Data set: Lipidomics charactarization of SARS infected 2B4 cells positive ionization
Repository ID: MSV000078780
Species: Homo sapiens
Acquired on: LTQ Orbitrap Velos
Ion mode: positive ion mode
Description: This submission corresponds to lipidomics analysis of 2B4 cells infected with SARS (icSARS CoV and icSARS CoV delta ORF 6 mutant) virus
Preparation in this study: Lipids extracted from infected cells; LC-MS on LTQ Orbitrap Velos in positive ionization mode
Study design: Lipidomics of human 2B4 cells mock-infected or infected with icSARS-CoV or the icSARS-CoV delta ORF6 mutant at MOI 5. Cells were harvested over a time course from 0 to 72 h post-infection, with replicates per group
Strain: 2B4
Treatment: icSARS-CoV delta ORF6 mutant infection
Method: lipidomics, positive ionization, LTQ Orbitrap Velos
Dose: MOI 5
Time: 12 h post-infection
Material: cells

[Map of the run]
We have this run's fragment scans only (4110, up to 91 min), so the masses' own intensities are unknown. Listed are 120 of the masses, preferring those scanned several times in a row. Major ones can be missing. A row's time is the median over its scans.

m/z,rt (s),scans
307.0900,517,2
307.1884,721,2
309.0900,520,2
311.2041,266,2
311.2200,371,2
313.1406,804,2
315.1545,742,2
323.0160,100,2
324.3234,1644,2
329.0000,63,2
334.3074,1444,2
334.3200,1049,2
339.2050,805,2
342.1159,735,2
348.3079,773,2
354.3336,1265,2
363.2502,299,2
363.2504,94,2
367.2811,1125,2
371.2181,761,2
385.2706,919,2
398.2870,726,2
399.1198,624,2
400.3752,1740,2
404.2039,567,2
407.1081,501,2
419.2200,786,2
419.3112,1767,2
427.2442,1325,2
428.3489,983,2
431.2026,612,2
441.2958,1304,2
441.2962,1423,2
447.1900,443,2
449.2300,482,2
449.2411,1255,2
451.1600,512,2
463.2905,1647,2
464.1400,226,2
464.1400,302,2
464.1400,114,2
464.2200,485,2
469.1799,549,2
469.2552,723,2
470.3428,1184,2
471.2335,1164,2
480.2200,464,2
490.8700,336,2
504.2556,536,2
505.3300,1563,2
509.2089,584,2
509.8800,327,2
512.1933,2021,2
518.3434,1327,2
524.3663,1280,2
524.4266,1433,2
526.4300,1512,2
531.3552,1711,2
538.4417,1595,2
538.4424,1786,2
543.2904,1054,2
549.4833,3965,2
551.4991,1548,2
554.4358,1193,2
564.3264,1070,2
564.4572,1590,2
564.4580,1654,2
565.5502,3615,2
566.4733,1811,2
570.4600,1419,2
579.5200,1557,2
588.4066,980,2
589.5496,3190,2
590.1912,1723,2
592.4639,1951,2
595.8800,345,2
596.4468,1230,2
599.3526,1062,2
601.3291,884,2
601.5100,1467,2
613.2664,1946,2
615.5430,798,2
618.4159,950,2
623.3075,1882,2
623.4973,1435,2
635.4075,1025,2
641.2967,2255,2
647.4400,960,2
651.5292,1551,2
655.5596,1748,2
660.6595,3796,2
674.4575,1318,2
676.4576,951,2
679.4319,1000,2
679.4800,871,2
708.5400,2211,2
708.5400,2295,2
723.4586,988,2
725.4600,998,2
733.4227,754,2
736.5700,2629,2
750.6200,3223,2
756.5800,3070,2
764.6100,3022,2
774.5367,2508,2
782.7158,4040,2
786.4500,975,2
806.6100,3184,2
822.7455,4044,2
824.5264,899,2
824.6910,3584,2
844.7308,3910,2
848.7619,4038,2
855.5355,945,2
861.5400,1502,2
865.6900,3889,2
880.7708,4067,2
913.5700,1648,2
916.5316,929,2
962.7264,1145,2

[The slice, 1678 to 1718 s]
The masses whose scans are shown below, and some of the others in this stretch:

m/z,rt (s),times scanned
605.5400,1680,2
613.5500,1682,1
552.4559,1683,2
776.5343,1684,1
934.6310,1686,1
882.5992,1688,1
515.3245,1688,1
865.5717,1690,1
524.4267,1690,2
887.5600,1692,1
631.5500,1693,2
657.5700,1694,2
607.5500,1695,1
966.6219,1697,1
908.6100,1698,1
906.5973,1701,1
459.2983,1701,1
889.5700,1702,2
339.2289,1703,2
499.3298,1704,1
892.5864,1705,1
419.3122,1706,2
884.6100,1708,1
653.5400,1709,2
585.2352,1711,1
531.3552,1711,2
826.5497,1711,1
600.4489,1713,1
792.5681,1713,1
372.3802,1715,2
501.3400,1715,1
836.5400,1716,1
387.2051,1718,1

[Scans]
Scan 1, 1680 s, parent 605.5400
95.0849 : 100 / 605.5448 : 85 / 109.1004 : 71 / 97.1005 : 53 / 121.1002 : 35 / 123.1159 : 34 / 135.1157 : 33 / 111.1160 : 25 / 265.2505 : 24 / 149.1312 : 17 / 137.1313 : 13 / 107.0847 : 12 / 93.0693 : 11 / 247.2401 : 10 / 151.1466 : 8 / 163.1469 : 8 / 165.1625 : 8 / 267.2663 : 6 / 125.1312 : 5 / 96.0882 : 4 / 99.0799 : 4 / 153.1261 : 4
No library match. Tentative formulas, best first: C34H73N2O6+ 0.27. Low-mass fragments fit 165.1625 C12H21+, 163.1469 C12H19+, 151.1466 C11H19+, 149.1312 C11H17+, 137.1313 C10H17+, 135.1157 C10H15+, 123.1159 C9H15+, 121.1002 C9H13+, 111.1160 C8H15+, 109.1004 C8H13+, 107.0847 C8H11+, 97.1005 C7H13+, 95.0849 C7H11+, 93.0693 C7H9+.

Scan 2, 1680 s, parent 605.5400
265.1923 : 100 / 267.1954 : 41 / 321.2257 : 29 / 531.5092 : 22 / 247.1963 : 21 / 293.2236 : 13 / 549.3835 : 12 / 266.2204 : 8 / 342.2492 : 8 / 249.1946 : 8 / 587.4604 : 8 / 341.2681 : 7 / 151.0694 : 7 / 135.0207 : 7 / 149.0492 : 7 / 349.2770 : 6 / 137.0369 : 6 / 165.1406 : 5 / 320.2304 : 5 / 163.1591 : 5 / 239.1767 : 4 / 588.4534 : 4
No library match. Tentative formulas, best first: C34H73N2O6+ 0.08.

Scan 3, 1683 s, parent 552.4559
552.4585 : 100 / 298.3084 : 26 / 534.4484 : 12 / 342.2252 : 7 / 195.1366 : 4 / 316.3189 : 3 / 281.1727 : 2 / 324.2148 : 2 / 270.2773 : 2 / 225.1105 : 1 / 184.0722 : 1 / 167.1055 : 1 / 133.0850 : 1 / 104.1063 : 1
Tentative composition C33H62NO5+. A better scan would help confirm this. Estimated probability 0.65.
Peak assignments: m/z 195.1366 C12H19O2+ | m/z 270.2773 C17H36NO+ | m/z 281.1727 C16H25O4+ | m/z 298.3084 C19H40NO+ | m/z 316.3189 C19H42NO2+ | m/z 324.2148 C18H30NO4+ | m/z 342.2252 C18H32NO5+ | m/z 534.4484 C33H60NO4+ (loss of H2O) | m/z 552.4585 C33H62NO5+ precursor

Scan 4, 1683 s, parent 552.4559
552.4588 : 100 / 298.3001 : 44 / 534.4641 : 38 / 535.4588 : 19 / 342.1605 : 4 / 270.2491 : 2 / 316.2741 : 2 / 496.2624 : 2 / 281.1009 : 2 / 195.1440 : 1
Tentative composition C33H62NO5+. A better scan would help confirm this.

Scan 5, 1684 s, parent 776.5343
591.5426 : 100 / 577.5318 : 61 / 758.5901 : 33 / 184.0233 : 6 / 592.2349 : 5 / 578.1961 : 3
C41H79NO10P+; most likely C41H78NO10P as [M+H]+. No structure assigned. A better scan would help confirm this. Estimated probability 0.81.
Peak assignments: m/z 184.0233 C7H6NO5+ | m/z 591.5426 C35H76O4P+

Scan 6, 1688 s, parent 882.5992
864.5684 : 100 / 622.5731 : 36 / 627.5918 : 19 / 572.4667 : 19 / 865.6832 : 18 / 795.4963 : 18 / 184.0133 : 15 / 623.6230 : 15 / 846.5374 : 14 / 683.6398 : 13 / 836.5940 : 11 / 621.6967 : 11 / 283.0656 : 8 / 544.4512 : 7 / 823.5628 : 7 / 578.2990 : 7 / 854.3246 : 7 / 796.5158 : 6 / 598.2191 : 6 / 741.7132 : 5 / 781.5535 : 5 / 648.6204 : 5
Tentative composition C45H89NO13P+. This ion alone may not settle the call. Estimated probability 0.87.
Peak assignments: m/z 544.4512 C31H62NO6+ | m/z 622.5731 C39H76NO4+ | m/z 781.5535 C41H82O11P+ | m/z 795.4963 C40H76O13P+ (loss of C5H13N) | m/z 823.5628 C43H84O12P+ (loss of C2H5NO) | m/z 836.5940 C44H87NO11P+ (loss of CH2O2) | m/z 864.5684 C45H85O13P+•

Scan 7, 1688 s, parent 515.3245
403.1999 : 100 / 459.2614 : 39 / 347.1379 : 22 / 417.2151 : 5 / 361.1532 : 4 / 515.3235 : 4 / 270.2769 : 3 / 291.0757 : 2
C31H48O4P+; most likely C31H47O4P as [M+H]+. No structure assigned. Estimated probability 0.85.
Peak assignments: m/z 347.1379 C19H24O4P+ | m/z 361.1532 C20H26O4P+ | m/z 403.1999 C23H32O4P+ | m/z 417.2151 C24H34O4P+ (loss of C7H14) | m/z 459.2614 C27H40O4P+ (loss of C4H8) | m/z 515.3235 C31H48O4P+ precursor

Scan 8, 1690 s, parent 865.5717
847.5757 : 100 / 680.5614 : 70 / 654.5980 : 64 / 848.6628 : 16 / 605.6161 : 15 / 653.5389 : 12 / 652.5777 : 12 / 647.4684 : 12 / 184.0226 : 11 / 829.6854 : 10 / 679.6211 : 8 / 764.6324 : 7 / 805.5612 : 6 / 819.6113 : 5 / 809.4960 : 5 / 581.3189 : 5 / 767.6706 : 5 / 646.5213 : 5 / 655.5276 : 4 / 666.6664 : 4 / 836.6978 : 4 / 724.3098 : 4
Tentative composition C45H86O13P+. This ion alone may not settle the call.

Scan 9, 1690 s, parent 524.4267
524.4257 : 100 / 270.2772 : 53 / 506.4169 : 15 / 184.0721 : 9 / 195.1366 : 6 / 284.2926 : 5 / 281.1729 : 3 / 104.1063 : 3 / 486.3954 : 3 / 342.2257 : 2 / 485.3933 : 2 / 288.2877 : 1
Tentative composition C31H58NO5+. Estimated probability 0.77.
Peak assignments: m/z 104.1063 C5H14NO+ | m/z 195.1366 C12H19O2+ | m/z 270.2772 C17H36NO+ | m/z 281.1729 C16H25O4+ | m/z 284.2926 C18H38NO+ | m/z 342.2257 C18H32NO5+ | m/z 506.4169 C31H56NO4+ (loss of H2O) | m/z 524.4257 C31H58NO5+ precursor

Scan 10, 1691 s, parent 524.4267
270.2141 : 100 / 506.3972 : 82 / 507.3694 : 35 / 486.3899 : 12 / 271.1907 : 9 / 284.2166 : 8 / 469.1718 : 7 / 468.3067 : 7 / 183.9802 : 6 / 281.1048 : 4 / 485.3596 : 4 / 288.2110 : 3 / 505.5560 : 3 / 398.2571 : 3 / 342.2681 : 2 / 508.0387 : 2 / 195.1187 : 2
Tentative composition C31H58NO5+. A better scan would help confirm this.

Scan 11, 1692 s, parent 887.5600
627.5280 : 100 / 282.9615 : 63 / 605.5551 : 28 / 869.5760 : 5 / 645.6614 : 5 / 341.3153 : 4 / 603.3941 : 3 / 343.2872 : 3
C45H85NaO13P+; most likely C45H85O13P as [M+Na]+. No structure assigned. A better scan would help confirm this. Estimated probability 0.79.

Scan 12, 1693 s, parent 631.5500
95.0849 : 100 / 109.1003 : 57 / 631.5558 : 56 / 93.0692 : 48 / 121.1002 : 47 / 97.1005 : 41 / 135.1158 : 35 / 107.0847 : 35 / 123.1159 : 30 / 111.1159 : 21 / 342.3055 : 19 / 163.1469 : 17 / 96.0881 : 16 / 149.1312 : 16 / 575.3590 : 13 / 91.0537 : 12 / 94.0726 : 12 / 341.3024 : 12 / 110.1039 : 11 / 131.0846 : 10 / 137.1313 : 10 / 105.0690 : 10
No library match. Tentative formulas, best first: C43H71N2O+ 0.79. Top candidate: [M+H]+ of C43H70N2O. Under C43H71N2O+: assigned ions: 163.1469 C12H19+, 149.1312 C11H17+, 137.1313 C10H17+, 135.1158 C10H15+, 131.0846 C10H11+, 123.1159 C9H15+, 121.1002 C9H13+, 111.1159 C8H15+, 109.1003 C8H13+, 107.0847 C8H11+, 105.0690 C8H9+, 97.1005 C7H13+, 95.0849 C7H11+, 93.0692 C7H9+, 91.0537 C7H7+.

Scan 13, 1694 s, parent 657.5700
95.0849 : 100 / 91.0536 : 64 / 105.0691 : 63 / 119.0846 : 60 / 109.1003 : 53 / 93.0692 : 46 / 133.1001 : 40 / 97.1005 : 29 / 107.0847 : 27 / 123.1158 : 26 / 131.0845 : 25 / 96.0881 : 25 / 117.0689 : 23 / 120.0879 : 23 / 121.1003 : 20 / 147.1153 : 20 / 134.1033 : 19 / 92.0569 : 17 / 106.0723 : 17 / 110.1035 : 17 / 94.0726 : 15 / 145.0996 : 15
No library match. Tentative formulas, best first: C38H77N2O6+ 0.11. Low-mass fragments fit 147.1153 C11H15+, 145.0996 C11H13+, 133.1001 C10H13+, 131.0845 C10H11+, 123.1158 C9H15+, 121.1003 C9H13+, 119.0846 C9H11+, 117.0689 C9H9+, 109.1003 C8H13+, 107.0847 C8H11+, 105.0691 C8H9+, 97.1005 C7H13+, 95.0849 C7H11+, 93.0692 C7H9+, 91.0536 C7H7+. Possible markers: 91.0536 (benzyl or tropylium).

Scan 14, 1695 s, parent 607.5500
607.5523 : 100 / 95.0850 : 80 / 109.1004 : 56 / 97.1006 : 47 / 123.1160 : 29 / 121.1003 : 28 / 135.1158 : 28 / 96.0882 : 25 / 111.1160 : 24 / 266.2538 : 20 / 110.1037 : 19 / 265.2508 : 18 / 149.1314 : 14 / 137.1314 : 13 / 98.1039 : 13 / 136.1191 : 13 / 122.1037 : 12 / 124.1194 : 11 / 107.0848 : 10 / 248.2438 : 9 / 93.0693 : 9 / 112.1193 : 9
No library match. No confident formula. Low-mass fragments fit 149.1314 C11H17+, 137.1314 C10H17+, 135.1158 C10H15+, 123.1160 C9H15+, 121.1003 C9H13+, 111.1160 C8H15+, 109.1004 C8H13+, 107.0848 C8H11+, 97.1006 C7H13+, 95.0850 C7H11+, 93.0693 C7H9+.

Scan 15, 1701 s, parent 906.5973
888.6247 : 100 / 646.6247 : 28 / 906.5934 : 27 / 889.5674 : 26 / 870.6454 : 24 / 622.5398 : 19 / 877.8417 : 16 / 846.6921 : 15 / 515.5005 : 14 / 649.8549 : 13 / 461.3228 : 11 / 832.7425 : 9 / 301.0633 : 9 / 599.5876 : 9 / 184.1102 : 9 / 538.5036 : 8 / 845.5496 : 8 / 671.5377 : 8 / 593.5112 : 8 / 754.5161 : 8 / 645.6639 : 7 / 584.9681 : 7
Tentative composition C47H89NO13P+. This ion alone may not settle the call. Much of the strong signal is not assigned to this ion.

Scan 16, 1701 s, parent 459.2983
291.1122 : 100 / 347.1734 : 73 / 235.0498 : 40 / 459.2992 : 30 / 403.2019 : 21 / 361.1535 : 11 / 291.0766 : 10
C28H44O3P+; most likely C28H43O3P as [M+H]+. No structure assigned. Estimated probability 0.79.
Candidates for C28H43O3P [M+H]+, with the chance of each: 0.24 bis(2,4-ditert-butylphenyl) hydrogen phosphite, CC(C)(C)c1ccc(OP(O)Oc2ccc(C(C)(C)C)cc2C(C)(C)C)c(C(C)(C)C)c1 | 0.05 CC(C)(C)CC(C)(C)c1ccc(OP(O)Oc2ccc(C(C)(C)CC(C)(C)C)cc2)cc1 | 0.05 bis(3,4-ditert-butylphenyl) hydrogen phosphite, CC(C)(C)c1ccc(OP(O)Oc2ccc(C(C)(C)C)c(C(C)(C)C)c2)cc1C(C)(C)C | 0.04 bis(4-tert-butylphenyl) 2-ethylhexyl phosphite, CCCCC(CC)COP(Oc1ccc(C(C)(C)C)cc1)Oc1ccc(C(C)(C)C)cc1 | 0.04 bis(2,6-ditert-butylphenyl) hydrogen phosphite, CC(C)(C)c1cccc(C(C)(C)C)c1OP(O)Oc1c(C(C)(C)C)cccc1C(C)(C)C | 0.58 other
Peak assignments: m/z 235.0498 C12H12O3P+ | m/z 291.1122 C16H20O3P+ | m/z 347.1734 C20H28O3P+ | m/z 459.2992 C28H44O3P+ precursor

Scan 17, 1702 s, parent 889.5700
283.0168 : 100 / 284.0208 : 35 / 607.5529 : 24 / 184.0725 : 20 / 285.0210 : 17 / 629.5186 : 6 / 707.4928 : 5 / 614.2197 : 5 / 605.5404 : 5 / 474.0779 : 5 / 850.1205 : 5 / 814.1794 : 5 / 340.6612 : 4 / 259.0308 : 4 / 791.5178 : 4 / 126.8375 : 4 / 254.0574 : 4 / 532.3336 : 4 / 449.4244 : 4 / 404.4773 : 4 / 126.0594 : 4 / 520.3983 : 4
Tentative composition C47H86O13P+. A better scan would help confirm this.

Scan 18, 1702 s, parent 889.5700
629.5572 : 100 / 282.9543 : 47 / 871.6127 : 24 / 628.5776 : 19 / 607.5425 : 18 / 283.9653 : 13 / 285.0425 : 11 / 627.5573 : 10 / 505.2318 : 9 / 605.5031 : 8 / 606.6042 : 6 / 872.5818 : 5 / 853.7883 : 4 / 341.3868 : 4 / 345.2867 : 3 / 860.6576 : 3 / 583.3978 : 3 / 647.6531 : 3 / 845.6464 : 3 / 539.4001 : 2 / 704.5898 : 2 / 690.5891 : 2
Tentatively the lipid PI 38:3 (C47H85O13P, [M+H]+). A better scan would help confirm this. Estimated probability 0.68.
Peak assignments: m/z 605.5031 C38H70O3P+ | m/z 607.5425 C42H71O2+ | m/z 628.5776 C42H76O3+• | m/z 629.5572 C38H78O4P+

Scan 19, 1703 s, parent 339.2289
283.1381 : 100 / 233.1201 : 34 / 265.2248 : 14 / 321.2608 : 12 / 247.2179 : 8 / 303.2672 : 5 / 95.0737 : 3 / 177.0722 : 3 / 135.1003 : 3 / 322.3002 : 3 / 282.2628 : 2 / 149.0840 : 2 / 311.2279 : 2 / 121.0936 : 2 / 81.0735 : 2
Ion formula C23H31O2+; adduct and structure open. A better scan would help confirm this. Much of the strong signal is not assigned to this ion.

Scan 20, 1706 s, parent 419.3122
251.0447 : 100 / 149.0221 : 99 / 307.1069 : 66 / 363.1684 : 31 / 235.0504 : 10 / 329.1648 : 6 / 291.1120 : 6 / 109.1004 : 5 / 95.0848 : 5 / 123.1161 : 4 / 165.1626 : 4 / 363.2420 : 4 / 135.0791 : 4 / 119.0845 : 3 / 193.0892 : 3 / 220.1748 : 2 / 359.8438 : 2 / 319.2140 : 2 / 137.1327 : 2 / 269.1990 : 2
C26H43O4+; most likely C26H42O4 as [M+H]+. No structure assigned. Much of the strong signal is not assigned to this ion.

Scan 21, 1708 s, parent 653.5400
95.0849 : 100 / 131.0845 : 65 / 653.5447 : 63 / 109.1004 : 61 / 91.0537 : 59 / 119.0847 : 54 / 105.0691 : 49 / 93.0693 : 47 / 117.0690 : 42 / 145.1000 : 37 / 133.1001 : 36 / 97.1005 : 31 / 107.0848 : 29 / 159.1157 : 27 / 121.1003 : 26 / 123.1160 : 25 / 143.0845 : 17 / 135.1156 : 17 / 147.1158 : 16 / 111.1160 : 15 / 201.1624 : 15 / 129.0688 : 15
Ion formula C43H73O4+; adduct and structure open. Estimated probability 0.98.
Peak assignments: m/z 91.0537 C7H7+ | m/z 93.0693 C7H9+ | m/z 95.0849 C7H11+ | m/z 97.1005 C7H13+ | m/z 105.0691 C8H9+ | m/z 107.0848 C8H11+ | m/z 109.1004 C8H13+ | m/z 111.1160 C8H15+ | m/z 117.0690 C9H9+ | m/z 119.0847 C9H11+ | m/z 121.1003 C9H13+ | m/z 123.1160 C9H15+ | m/z 129.0688 C10H9+ | m/z 131.0845 C10H11+ | m/z 133.1001 C10H13+ | m/z 135.1156 C10H15+ | m/z 143.0845 C11H11+ | m/z 145.1000 C11H13+ | m/z 147.1158 C11H15+ | m/z 159.1157 C12H15+ | m/z 201.1624 C15H21+ | m/z 653.5447 C43H73O4+ precursor

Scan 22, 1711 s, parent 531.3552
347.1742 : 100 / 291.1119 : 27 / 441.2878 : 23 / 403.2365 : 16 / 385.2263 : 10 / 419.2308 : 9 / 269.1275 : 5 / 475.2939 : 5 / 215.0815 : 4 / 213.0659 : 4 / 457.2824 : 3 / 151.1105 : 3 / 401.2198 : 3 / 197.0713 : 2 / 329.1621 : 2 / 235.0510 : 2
C32H52O4P+; most likely C32H51O4P as [M+H]+. No structure assigned. Estimated probability 0.74.
Candidates for C32H51O4P [M+H]+, with the chance of each: 0.15 CC(C)(C)c1ccc(OP(OCCCCO)Oc2ccc(C(C)(C)C)cc2C(C)(C)C)c(C(C)(C)C)c1 (in silico) | 0.85 other
Peak assignments: m/z 215.0815 C10H16O3P+ | m/z 269.1275 C14H22O3P+ | m/z 291.1119 C16H20O3P+ | m/z 347.1742 C20H28O3P+ | m/z 403.2365 C24H36O3P+ | m/z 419.2308 C24H36O4P+ | m/z 475.2939 C28H44O4P+ (loss of C4H8)

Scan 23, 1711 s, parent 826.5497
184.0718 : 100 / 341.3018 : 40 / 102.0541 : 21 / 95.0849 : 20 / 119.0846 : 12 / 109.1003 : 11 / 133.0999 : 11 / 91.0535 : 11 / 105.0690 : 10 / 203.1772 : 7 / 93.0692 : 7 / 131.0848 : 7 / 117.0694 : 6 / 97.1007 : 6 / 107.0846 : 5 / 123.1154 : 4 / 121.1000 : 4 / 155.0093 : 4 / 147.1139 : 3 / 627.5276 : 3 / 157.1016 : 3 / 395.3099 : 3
Lipid PS 39:4 (C45H80NO10P, [M+H]+); chains and positions are not fixed. Estimated probability 0.93.
Peak assignments: m/z 91.0535 C7H7+ | m/z 93.0692 C7H9+ | m/z 95.0849 C7H11+ | m/z 97.1007 C7H13+ | m/z 102.0541 C4H8NO2+ | m/z 105.0690 C8H9+ | m/z 107.0846 C8H11+ | m/z 109.1003 C8H13+ | m/z 117.0694 C9H9+ | m/z 119.0846 C9H11+ | m/z 123.1154 C9H15+ | m/z 131.0848 C10H11+ | m/z 133.0999 C10H13+ | m/z 184.0718 C5H15NO4P+ | m/z 203.1772 C15H23+ | m/z 341.3018 C21H41O3+

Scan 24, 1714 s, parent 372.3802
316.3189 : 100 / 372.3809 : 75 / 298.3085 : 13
Ion formula C23H50NO2+; adduct and structure open. Estimated probability 0.99.
Peak assignments: m/z 298.3085 C19H40NO+ (loss of C4H10O) | m/z 316.3189 C19H42NO2+ (loss of C4H8) | m/z 372.3809 C23H50NO2+ precursor

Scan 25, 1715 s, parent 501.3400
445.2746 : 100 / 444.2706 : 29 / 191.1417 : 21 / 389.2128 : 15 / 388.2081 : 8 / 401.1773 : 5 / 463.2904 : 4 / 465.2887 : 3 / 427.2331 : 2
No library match. Tentative formulas, best first: C27H49O8+ 0.13.

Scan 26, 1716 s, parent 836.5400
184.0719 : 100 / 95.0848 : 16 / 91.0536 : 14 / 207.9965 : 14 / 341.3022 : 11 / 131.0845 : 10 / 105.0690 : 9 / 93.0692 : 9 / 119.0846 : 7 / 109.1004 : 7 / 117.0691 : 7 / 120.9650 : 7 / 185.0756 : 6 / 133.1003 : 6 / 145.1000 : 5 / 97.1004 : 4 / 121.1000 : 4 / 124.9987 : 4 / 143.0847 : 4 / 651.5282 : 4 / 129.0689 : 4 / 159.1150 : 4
Lipid PS 40:6 (C46H78NO10P, [M+H]+); chains and positions are not fixed. Estimated probability 0.96.
Peak assignments: m/z 91.0536 C7H7+ | m/z 93.0692 C7H9+ | m/z 95.0848 C7H11+ | m/z 97.1004 C7H13+ | m/z 105.0690 C8H9+ | m/z 109.1004 C8H13+ | m/z 117.0691 C9H9+ | m/z 119.0846 C9H11+ | m/z 121.1000 C9H13+ | m/z 124.9987 C2H6O4P+ | m/z 131.0845 C10H11+ | m/z 133.1003 C10H13+ | m/z 145.1000 C11H13+ | m/z 184.0719 C5H15NO4P+ | m/z 341.3022 C21H41O3+

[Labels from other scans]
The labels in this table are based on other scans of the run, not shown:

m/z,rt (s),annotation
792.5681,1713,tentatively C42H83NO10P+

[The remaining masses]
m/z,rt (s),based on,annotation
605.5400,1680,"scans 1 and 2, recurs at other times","unknown (perhaps background, or a peak's tail)"
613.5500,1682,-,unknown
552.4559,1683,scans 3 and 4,tentatively C33H62NO5+
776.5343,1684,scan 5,probably C41H78NO10P [M+H]+
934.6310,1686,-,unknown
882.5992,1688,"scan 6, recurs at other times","tentatively C45H89NO13P+ (perhaps background, or a peak's tail)"
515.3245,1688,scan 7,probably C31H47O4P [M+H]+
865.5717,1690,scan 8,tentatively C45H86O13P+
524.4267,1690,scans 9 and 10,tentatively C31H58NO5+
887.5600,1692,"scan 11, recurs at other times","probably C45H85O13P [M+Na]+ (perhaps background, or a peak's tail)"
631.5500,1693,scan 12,unknown
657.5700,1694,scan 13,unknown
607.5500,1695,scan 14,unknown
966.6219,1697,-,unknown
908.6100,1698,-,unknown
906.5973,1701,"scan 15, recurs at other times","tentatively C47H89NO13P+ (the spectrum may be mixed) (perhaps background, or a peak's tail)"
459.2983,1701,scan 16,probably C28H43O3P [M+H]+
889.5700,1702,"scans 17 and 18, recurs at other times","tentatively PI 38:3, C47H85O13P [M+H]+ (perhaps background, or a peak's tail)"
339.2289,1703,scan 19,probably C23H31O2+ (the spectrum may be mixed)
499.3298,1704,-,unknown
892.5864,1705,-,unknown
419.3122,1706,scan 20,probably C26H42O4 [M+H]+ (the spectrum may be mixed)
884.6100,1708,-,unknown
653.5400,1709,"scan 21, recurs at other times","C43H73O4+ (perhaps background, or a peak's tail)"
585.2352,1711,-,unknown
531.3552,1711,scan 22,probably C32H51O4P [M+H]+
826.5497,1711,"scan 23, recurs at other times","PS 39:4, C45H80NO10P [M+H]+ (perhaps background, or a peak's tail)"
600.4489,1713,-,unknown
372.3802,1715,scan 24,C23H50NO2+
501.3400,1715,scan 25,unknown
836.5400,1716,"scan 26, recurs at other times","PS 40:6, C46H78NO10P [M+H]+ (perhaps background, or a peak's tail)"
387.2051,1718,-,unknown